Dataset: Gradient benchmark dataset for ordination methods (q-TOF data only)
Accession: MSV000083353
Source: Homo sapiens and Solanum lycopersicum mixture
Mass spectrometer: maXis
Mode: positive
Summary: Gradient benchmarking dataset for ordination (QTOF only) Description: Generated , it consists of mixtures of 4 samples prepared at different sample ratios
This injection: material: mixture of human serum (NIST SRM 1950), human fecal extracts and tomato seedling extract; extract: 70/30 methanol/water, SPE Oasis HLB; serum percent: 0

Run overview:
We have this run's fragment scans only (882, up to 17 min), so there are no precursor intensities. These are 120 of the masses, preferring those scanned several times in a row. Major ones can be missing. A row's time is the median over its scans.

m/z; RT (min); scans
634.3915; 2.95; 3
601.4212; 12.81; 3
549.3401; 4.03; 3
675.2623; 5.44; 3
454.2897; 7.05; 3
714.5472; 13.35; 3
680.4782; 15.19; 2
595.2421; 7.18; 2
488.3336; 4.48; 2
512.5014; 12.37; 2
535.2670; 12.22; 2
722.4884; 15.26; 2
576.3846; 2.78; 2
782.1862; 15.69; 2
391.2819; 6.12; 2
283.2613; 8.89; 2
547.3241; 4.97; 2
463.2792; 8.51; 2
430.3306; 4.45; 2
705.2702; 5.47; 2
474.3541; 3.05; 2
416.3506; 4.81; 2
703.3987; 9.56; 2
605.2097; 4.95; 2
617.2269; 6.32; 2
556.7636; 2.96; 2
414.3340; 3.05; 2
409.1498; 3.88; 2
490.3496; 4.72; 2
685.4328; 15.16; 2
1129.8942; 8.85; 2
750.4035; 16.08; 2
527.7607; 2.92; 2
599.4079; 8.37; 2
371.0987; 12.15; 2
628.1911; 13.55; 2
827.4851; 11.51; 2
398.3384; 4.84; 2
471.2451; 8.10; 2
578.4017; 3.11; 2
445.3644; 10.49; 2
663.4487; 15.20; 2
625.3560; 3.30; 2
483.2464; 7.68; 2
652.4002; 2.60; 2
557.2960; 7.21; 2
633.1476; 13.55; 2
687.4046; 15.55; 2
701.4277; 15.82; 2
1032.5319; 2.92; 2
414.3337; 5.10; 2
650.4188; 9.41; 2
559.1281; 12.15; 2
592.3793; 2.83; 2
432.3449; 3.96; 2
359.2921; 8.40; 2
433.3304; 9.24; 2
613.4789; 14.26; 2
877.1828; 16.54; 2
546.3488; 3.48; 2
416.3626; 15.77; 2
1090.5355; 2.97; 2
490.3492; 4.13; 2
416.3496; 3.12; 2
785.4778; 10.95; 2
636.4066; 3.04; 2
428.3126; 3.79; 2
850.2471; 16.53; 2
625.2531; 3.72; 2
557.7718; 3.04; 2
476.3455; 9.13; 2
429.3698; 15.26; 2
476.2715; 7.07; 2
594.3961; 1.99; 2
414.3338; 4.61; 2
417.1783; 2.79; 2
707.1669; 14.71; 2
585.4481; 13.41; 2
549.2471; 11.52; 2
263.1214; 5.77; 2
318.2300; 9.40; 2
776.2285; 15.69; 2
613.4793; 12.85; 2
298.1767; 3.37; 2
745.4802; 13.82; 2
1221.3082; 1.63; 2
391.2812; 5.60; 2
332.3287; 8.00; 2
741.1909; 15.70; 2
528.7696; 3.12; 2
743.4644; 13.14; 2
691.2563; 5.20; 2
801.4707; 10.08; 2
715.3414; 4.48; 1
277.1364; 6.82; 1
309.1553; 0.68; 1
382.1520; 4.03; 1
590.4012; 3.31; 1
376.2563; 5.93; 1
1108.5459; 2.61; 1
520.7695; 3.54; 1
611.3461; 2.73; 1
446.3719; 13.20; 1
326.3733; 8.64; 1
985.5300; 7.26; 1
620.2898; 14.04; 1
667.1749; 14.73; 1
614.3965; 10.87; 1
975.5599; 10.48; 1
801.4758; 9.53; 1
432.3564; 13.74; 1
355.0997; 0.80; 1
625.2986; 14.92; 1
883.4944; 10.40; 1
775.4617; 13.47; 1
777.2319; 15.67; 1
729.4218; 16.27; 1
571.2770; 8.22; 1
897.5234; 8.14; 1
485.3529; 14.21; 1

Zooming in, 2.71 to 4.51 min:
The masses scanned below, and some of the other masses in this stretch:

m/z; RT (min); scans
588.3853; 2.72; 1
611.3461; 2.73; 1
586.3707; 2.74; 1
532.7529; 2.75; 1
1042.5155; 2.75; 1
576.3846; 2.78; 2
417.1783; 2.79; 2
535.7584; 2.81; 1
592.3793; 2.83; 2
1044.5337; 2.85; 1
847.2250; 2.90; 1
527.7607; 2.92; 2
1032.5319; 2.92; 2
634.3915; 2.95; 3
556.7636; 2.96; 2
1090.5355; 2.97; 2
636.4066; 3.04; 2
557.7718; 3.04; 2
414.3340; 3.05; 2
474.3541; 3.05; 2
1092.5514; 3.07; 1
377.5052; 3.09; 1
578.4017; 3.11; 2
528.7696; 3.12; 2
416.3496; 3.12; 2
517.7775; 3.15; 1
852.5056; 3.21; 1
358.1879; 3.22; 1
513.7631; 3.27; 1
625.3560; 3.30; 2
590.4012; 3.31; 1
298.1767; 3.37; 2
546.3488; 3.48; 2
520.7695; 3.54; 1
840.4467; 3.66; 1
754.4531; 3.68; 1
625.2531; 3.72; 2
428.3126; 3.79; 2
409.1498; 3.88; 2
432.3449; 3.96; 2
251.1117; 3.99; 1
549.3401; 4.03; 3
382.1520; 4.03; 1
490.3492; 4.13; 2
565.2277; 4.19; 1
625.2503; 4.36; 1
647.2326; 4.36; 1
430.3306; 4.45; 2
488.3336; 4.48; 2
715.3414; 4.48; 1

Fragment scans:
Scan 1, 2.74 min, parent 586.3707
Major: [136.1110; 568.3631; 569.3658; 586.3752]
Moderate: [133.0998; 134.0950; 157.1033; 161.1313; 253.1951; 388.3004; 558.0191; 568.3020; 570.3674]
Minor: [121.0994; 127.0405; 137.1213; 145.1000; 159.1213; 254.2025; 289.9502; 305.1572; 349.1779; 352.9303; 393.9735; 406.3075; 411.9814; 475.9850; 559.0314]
Likely formula C34H51NO7 ([M+H]+, ion C34H52NO7+). (p = 0.75).
Peaks:
136.1110: C9H14N+
145.1000: C11H13+
161.1313: C12H17+
253.1951: C19H25+
388.3004: C28H38N+
568.3631: C34H50NO6+ (loss of H2O)
586.3752: precursor

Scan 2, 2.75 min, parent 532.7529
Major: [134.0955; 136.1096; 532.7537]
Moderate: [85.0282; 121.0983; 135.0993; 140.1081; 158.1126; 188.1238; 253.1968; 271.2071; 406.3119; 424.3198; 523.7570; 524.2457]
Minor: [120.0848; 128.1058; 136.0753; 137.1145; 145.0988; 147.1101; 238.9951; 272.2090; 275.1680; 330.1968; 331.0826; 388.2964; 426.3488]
Fragments with one fitting formula: 134.0955 C9H12N+, 85.0282 C4H5O2+.

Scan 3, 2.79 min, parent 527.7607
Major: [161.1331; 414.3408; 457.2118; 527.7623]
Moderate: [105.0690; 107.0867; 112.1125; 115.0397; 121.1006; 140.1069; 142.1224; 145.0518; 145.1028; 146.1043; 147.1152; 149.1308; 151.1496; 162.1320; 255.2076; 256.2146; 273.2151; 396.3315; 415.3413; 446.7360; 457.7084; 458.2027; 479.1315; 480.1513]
Fragments with one fitting formula: 142.1224 C8H16NO+, 140.1069 C8H14NO+, 121.1006 C9H13+, 112.1125 C7H14N+, 105.0690 C8H9+.

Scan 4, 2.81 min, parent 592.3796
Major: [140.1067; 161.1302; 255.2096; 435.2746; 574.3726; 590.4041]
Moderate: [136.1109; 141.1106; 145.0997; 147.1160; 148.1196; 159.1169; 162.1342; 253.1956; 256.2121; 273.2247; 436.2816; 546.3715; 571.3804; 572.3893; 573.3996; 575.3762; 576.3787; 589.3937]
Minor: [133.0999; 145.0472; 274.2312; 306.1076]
Likely formula C33H53NO8 ([M+H]+, ion C33H54NO8+). (p = 0.88). Likely class: Steroids and steroid derivatives.
Peaks:
136.1109: C9H14N+
140.1067: C8H14NO+
147.1160: C11H15+
159.1169: C12H15+
253.1956: C19H25+
255.2096: C19H27+
435.2746: C25H39O6+
574.3726: C33H52NO7+ (loss of H2O)
Possible structures for C33H53NO8 [M+H]+ (probability):
11% CC1CNC2(OC3CC4C5CCC6CC(OC7OC(CO)C(O)C(O)C7O)CCC6(C)C5CCC4(C)C3C2C)C(=O)C1 (in silico)
4% CC1CN=C(C(C)C2CCC3C4CC(O)C5CC(OC6OC(CO)C(O)C(O)C6O)CCC5(C)C4CCC23C)CC1=O (in silico)
85% something else

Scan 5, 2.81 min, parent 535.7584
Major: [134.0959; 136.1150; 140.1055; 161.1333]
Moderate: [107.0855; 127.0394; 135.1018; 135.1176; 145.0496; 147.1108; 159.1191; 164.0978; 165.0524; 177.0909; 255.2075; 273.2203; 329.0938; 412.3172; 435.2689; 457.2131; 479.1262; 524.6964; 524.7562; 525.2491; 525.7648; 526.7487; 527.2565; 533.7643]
Fragments with one fitting formula: 134.0959 C9H12N+, 127.0394 C6H7O3+, 107.0855 C8H11+.

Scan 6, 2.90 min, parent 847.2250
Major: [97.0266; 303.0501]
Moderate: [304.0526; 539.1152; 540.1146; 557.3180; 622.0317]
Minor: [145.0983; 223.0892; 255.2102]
Tentatively CC1OC(OCC2OC(Oc3c(-c4ccc(O)c(O)c4)oc4cc(O)cc(O)c4c3=O)C(OC3OCC(O)(COC(=O)c4ccccc4)C3O)C(O)C2O)C(O)C(O)C1O or a related isomer (C39H42O21, [M+H]+). (p = 0.51). Likely class: Flavonoids.
Peaks:
303.0501: C15H11O7+
539.1152: C27H23O12+
Possible structures for C39H42O21 [M+H]+ (probability):
33% CC1OC(OCC2OC(Oc3c(-c4ccc(O)c(O)c4)oc4cc(O)cc(O)c4c3=O)C(OC3OCC(O)(COC(=O)c4ccccc4)C3O)C(O)C2O)C(O)C(O)C1O
67% something else

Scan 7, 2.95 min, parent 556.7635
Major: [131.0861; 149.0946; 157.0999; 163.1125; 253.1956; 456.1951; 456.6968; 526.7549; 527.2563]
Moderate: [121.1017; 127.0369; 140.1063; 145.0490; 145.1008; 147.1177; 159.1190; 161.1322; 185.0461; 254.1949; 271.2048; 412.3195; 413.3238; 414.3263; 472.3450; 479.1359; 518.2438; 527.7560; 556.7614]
Mass differences fit CH2O to 526.7549. Fragments with one fitting formula: 161.1322 C12H17+, 145.1008 C11H13+, 131.0861 C10H11+, 121.1017 C9H13+.

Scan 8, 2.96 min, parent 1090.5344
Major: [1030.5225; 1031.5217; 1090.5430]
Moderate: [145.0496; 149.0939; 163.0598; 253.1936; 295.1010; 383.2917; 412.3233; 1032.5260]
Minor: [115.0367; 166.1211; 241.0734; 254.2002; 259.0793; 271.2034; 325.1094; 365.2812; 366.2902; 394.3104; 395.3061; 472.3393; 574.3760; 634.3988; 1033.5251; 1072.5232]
Likely formula C52H83NO23 ([M+H]+, ion C52H84NO23+). (p = 0.82).
Peaks:
145.0496: C6H9O4+
163.0598: C6H11O5+
253.1936: C19H25+
295.1010: C11H19O9+
383.2917: C26H39O2+
394.3104: C27H40NO+
634.3988: C28H60NO14+
1030.5225: C50H80NO21+ (loss of C2H4O2)
1090.5430: precursor
Possible structures for C52H83NO23 [M+H]+ (probability):
20% CC(=O)OC1CC(C)CNC12OC1CC3C4CC=C5CC(OC6OC(CO)C(OC7OC(CO)C(O)C(OC8OCC(O)C(O)C8O)C7OC7OC(CO)C(O)C(O)C7O)C(O)C6O)CCC5(C)C4CCC3(C)C1C2C (in silico)
80% something else

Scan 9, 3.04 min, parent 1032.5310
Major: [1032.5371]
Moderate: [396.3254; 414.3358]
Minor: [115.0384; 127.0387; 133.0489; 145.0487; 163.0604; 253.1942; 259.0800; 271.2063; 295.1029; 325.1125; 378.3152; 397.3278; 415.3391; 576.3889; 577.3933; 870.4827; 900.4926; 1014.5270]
Likely formula C50H81NO21 ([M+H]+, ion C50H82NO21+). (p = 0.91). Likely class: Steroids and steroid derivatives.
Peaks:
115.0384: C5H7O3+
127.0387: C6H7O3+
133.0489: C5H9O4+
145.0487: C6H9O4+
163.0604: C6H11O5+
253.1942: C19H25+
259.0800: C11H15O7+
271.2063: C19H27O+
295.1029: C11H19O9+
325.1125: C12H21O10+
378.3152: C27H40N+
396.3254: C27H42NO+
414.3358: C27H44NO2+
576.3889: C33H54NO7+
870.4827: C44H72NO16+
900.4926: C45H74NO17+
1014.5270: C50H80NO20+ (loss of H2O)
1032.5371: precursor
Possible structures for C50H81NO21 [M+H]+ (probability):
29% Dehydrotomatine, CC1CCC2(NC1)OC1CC3C4CC=C5CC(OC6OC(CO)C(OC7OC(CO)C(O)C(OC8OCC(O)C(O)C8O)C7OC7OC(CO)C(O)C(O)C7O)C(O)C6O)CCC5(C)C4CCC3(C)C1C2C
9% CC1CCC2(C)C(=NC1)OC1CC3C4CCC5CC(OC6OC(CO)C(OC7OC(CO)C(O)C(OC8OCC(O)C(O)C8O)C7OC7OC(CO)C(O)C(O)C7O)C(O)C6O)CCC5(C)C4CCC3(C)C12
6% CC1CC(O)C2C(C)C3C(CC4C5CC=C6CC(OC7OC(CO)C(OC8OC(CO)C(O)C(OC9OCC(O)C(O)C9O)C8OC8OC(CO)C(O)C(O)C8O)C(O)C7O)CCC6(C)C5CCC43C)N2C1
56% something else

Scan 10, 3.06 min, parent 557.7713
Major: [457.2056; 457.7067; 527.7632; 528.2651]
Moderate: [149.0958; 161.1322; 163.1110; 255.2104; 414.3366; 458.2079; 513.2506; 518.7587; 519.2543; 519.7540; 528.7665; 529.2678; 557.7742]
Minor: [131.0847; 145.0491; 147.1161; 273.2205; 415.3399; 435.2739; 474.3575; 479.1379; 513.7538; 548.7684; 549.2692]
Mass differences fit CH2O to 527.7632. Fragments with one fitting formula: 161.1322 C12H17+, 149.0958 C10H13O+.

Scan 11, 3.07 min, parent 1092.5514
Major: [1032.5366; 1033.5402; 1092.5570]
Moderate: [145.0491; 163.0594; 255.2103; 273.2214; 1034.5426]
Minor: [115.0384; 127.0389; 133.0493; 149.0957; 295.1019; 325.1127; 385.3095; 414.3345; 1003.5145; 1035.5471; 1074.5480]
Best ion formula, uncertain: C52H86NO23+. (p = 0.53).
Peaks:
145.0491: C6H9O4+
163.0594: C6H11O5+
255.2103: C19H27+
273.2214: C19H29O+
1032.5366: C50H82NO21+ (loss of C2H4O2)
1033.5402: C50H83NO21+•
1092.5570: precursor
Possible structures for C52H85NO23 [M+H]+ (probability):
23% CC(=O)OC1CC(C)CNC12OC1CC3C4CCC5CC(OC6OC(CO)C(OC7OC(CO)C(O)C(OC8OCC(O)C(O)C8O)C7OC7OC(CO)C(O)C(O)C7O)C(O)C6O)CCC5(C)C4CCC3(C)C1C2C
77% something else

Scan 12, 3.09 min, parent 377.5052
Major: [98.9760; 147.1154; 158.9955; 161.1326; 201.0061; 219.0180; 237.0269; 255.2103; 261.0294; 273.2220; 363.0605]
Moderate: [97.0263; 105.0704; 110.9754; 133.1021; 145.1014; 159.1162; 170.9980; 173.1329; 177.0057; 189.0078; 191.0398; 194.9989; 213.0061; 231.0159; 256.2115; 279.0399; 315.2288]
Fragments with one fitting formula: 173.1329 C13H17+, 161.1326 C12H17+, 159.1162 C12H15+, 145.1014 C11H13+, 105.0704 C8H9+.

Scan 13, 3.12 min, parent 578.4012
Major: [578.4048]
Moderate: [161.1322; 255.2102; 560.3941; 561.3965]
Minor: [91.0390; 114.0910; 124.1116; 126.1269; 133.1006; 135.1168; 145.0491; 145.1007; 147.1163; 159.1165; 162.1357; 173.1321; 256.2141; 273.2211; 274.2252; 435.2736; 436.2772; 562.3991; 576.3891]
Tentatively CC1CCC2(NC1)OC1CC3C4CCC5CC(OC6OC(CO)C(O)C(O)C6O)CCC5(C)C4CCC3(C)C1C2C or a related isomer (C33H55NO7, [M+H]+). (p = 0.53). Likely class: Steroids and steroid derivatives.
Peaks:
114.0910: C6H12NO+
124.1116: C8H14N+
126.1269: C8H16N+
145.1007: C11H13+
147.1163: C11H15+
159.1165: C12H15+
161.1322: C12H17+
173.1321: C13H17+
255.2102: C19H27+
273.2211: C19H29O+
435.2736: C25H39O6+
560.3941: C33H54NO6+ (loss of H2O)
578.4048: precursor
Possible structures for C33H55NO7 [M+H]+ (probability):
48% CC1CCC2(NC1)OC1CC3C4CCC5CC(OC6OC(CO)C(O)C(O)C6O)CCC5(C)C4CCC3(C)C1C2C
52% something else

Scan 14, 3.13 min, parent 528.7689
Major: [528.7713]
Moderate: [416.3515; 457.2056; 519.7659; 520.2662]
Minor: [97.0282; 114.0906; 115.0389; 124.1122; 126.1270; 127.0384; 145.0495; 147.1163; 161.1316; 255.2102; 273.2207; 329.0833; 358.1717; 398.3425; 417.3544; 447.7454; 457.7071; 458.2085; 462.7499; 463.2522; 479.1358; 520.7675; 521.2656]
Fragments with one fitting formula: 161.1316 C12H17+, 147.1163 C11H15+, 126.1270 C8H16N+, 124.1122 C8H14N+, 115.0389 C5H7O3+, 97.0282 C5H5O2+.

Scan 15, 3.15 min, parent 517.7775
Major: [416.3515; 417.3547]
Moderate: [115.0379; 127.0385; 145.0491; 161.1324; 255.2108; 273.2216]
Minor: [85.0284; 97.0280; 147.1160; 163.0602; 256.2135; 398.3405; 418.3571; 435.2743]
Fragments with one fitting formula: 161.1324 C12H17+, 115.0379 C5H7O3+.

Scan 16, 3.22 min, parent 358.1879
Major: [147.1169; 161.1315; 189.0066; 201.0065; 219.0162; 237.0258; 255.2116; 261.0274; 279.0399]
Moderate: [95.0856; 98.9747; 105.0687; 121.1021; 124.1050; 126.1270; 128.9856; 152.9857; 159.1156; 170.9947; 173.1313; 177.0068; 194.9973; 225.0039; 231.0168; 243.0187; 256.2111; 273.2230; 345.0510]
Fragments with one fitting formula: 173.1313 C13H17+, 161.1315 C12H17+, 147.1169 C11H15+, 126.1270 C8H16N+, 95.0856 C7H11+.

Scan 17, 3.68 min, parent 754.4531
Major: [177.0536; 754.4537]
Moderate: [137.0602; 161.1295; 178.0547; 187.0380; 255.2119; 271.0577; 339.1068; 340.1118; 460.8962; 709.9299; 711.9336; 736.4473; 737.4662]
Mass differences fit H2O to 736.4473. Fragments with one fitting formula: 137.0602 C8H9O2+.

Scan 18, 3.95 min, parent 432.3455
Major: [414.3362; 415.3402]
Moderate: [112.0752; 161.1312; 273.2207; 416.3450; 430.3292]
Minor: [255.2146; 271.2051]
Tentatively CC1CNC2C(C)C3C(CC4C5CCC6CC(O)CCC6(C)C5CCC43C)OC2(O)C1 or a related isomer (C27H45NO3, [M+H]+). (p = 0.51). Likely class: Steroids and steroid derivatives.
Peaks:
112.0752: C6H10NO+
161.1312: C12H17+
273.2207: C19H29O+
414.3362: C27H44NO2+ (loss of H2O)
Possible structures for C27H45NO3 [M+H]+ (probability):
19% CC1CNC2C(C)C3C(CC4C5CCC6CC(O)CCC6(C)C5CCC43C)OC2(O)C1
6% CC1CNC2(CC1O)OC1CC3C4CCC5CC(O)CCC5(C)C4CCC3(C)C1C2C
3% Peimine, CC1CCC2N(C1)CC1C3CC4C(CC(O)C5CC(O)CCC54C)C3CCC1C2(C)O
72% something else

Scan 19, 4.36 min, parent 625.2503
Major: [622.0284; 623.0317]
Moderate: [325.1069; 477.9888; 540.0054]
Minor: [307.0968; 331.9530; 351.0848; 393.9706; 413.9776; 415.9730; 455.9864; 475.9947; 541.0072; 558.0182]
Best ion formula, uncertain: C36H37N2O8+. Much of the strong signal is not assigned to this ion.

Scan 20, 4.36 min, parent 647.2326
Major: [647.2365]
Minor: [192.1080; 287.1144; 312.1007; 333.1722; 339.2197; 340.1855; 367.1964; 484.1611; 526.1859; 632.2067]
Likely Grossamide or its isomer, COc1cc(C2Oc3c(OC)cc(C=CC(=O)NCCc4ccc(O)cc4)cc3C2C(=O)NCCc2ccc(O)cc2)ccc1O or a close isomer (C36H36N2O8, [M+Na]+). Another ion of the same compound would help confirm this. (p = 0.73).
Peaks:
287.1144: C17H16N2NaO+
312.1007: C21H14NO2+
333.1722: C22H23NO2+•
339.2197: C22H29NO2+•
526.1859: C31H28NO7+
647.2365: precursor

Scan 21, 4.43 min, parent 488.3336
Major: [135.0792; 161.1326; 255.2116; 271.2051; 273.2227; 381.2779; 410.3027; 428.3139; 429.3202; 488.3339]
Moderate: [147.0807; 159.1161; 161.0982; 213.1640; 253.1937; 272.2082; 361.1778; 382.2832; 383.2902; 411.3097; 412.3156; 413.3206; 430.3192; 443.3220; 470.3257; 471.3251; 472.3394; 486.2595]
Tentatively CC(=O)OC1CCC2(C)C(CCC3C2CCC2(C)C3CC3OC4(OCC(C)CC4=NO)C(C)C32)C1 or a related isomer (C29H45NO5, [M+H]+). (p = 0.51). Likely class: Steroids and steroid derivatives.
Peaks:
147.0807: C10H11O+
159.1161: C12H15+
161.1326: C12H17+
213.1640: C16H21+
253.1937: C19H25+
255.2116: C19H27+
271.2051: C19H27O+
381.2779: C26H37O2+
411.3097: C24H43O5+ (loss of C5H3N)
428.3139: C27H42NO3+ (loss of C2H4O2)
470.3257: C29H44NO4+ (loss of H2O)
488.3339: precursor
Possible structures for C29H45NO5 [M+H]+ (probability):
17% CC(=O)OC1CCC2(C)C(CCC3C2CCC2(C)C3CC3OC4(OCC(C)CC4=NO)C(C)C32)C1
4% CC(=O)OC1CCC2(C)C(CCC3C2CCC2(C)C3CC3OC4(CC(C)CO4)C(=NO)C(C)C32)C1
79% something else

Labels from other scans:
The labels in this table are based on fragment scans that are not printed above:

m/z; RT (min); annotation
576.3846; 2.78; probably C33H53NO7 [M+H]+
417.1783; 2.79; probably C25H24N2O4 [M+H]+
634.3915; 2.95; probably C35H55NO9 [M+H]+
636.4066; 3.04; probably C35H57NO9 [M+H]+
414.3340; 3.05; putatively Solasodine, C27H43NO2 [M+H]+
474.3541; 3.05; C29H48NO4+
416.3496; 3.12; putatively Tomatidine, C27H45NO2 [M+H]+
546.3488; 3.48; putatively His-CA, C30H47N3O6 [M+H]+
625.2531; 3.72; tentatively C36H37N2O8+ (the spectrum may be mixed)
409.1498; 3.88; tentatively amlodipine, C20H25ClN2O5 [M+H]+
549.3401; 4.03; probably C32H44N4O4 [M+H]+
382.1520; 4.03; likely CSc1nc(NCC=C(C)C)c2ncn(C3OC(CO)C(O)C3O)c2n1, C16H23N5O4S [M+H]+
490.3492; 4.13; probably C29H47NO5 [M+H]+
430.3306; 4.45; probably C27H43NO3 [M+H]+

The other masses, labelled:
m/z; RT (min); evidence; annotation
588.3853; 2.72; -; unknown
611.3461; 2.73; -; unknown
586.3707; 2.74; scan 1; probably C34H51NO7 [M+H]+
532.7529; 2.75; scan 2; unknown
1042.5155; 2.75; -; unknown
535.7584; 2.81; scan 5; unknown
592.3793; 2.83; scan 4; probably C33H53NO8 [M+H]+
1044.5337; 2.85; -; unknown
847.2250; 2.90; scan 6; tentatively CC1OC(OCC2OC(Oc3c(-c4ccc(O)c(O)c4)oc4cc(O)cc(O)c4c3=O)C(OC3OCC(O)(COC(=O)c4ccccc4)C3O)C(O)C2O)C(O)C(O)C1O or an isomer, C39H42O21 [M+H]+
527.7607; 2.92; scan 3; unknown
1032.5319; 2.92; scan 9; probably C50H81NO21 [M+H]+
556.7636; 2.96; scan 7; unknown
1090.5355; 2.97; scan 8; probably C52H83NO23 [M+H]+
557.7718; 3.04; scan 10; unknown
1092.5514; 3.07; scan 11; tentatively C52H86NO23+
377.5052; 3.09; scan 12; unknown
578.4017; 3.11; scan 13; tentatively CC1CCC2(NC1)OC1CC3C4CCC5CC(OC6OC(CO)C(O)C(O)C6O)CCC5(C)C4CCC3(C)C1C2C or an isomer, C33H55NO7 [M+H]+
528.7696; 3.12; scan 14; unknown
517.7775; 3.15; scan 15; unknown
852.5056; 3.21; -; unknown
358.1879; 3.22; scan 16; unknown
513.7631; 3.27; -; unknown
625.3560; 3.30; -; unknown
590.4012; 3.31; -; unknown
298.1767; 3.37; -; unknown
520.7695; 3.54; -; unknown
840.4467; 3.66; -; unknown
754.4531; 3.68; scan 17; unknown
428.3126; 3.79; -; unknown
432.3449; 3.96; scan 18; tentatively CC1CNC2C(C)C3C(CC4C5CCC6CC(O)CCC6(C)C5CCC43C)OC2(O)C1 or an isomer, C27H45NO3 [M+H]+
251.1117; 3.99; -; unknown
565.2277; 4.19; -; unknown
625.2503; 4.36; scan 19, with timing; probably [M+H]+ of the molecule that gives 647.2326 (likely Grossamide or its isomer)
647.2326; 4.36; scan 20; likely Grossamide or its isomer, C36H36N2O8 [M+Na]+
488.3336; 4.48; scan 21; tentatively CC(=O)OC1CCC2(C)C(CCC3C2CCC2(C)C3CC3OC4(OCC(C)CC4=NO)C(C)C32)C1 or an isomer, C29H45NO5 [M+H]+
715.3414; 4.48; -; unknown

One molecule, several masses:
- At 4.36 min, 2 masses probably come from one molecule, likely Grossamide or its isomer (C36H36N2O8): 647.2326 [M+Na]+ and 625.2503 [M+H]+.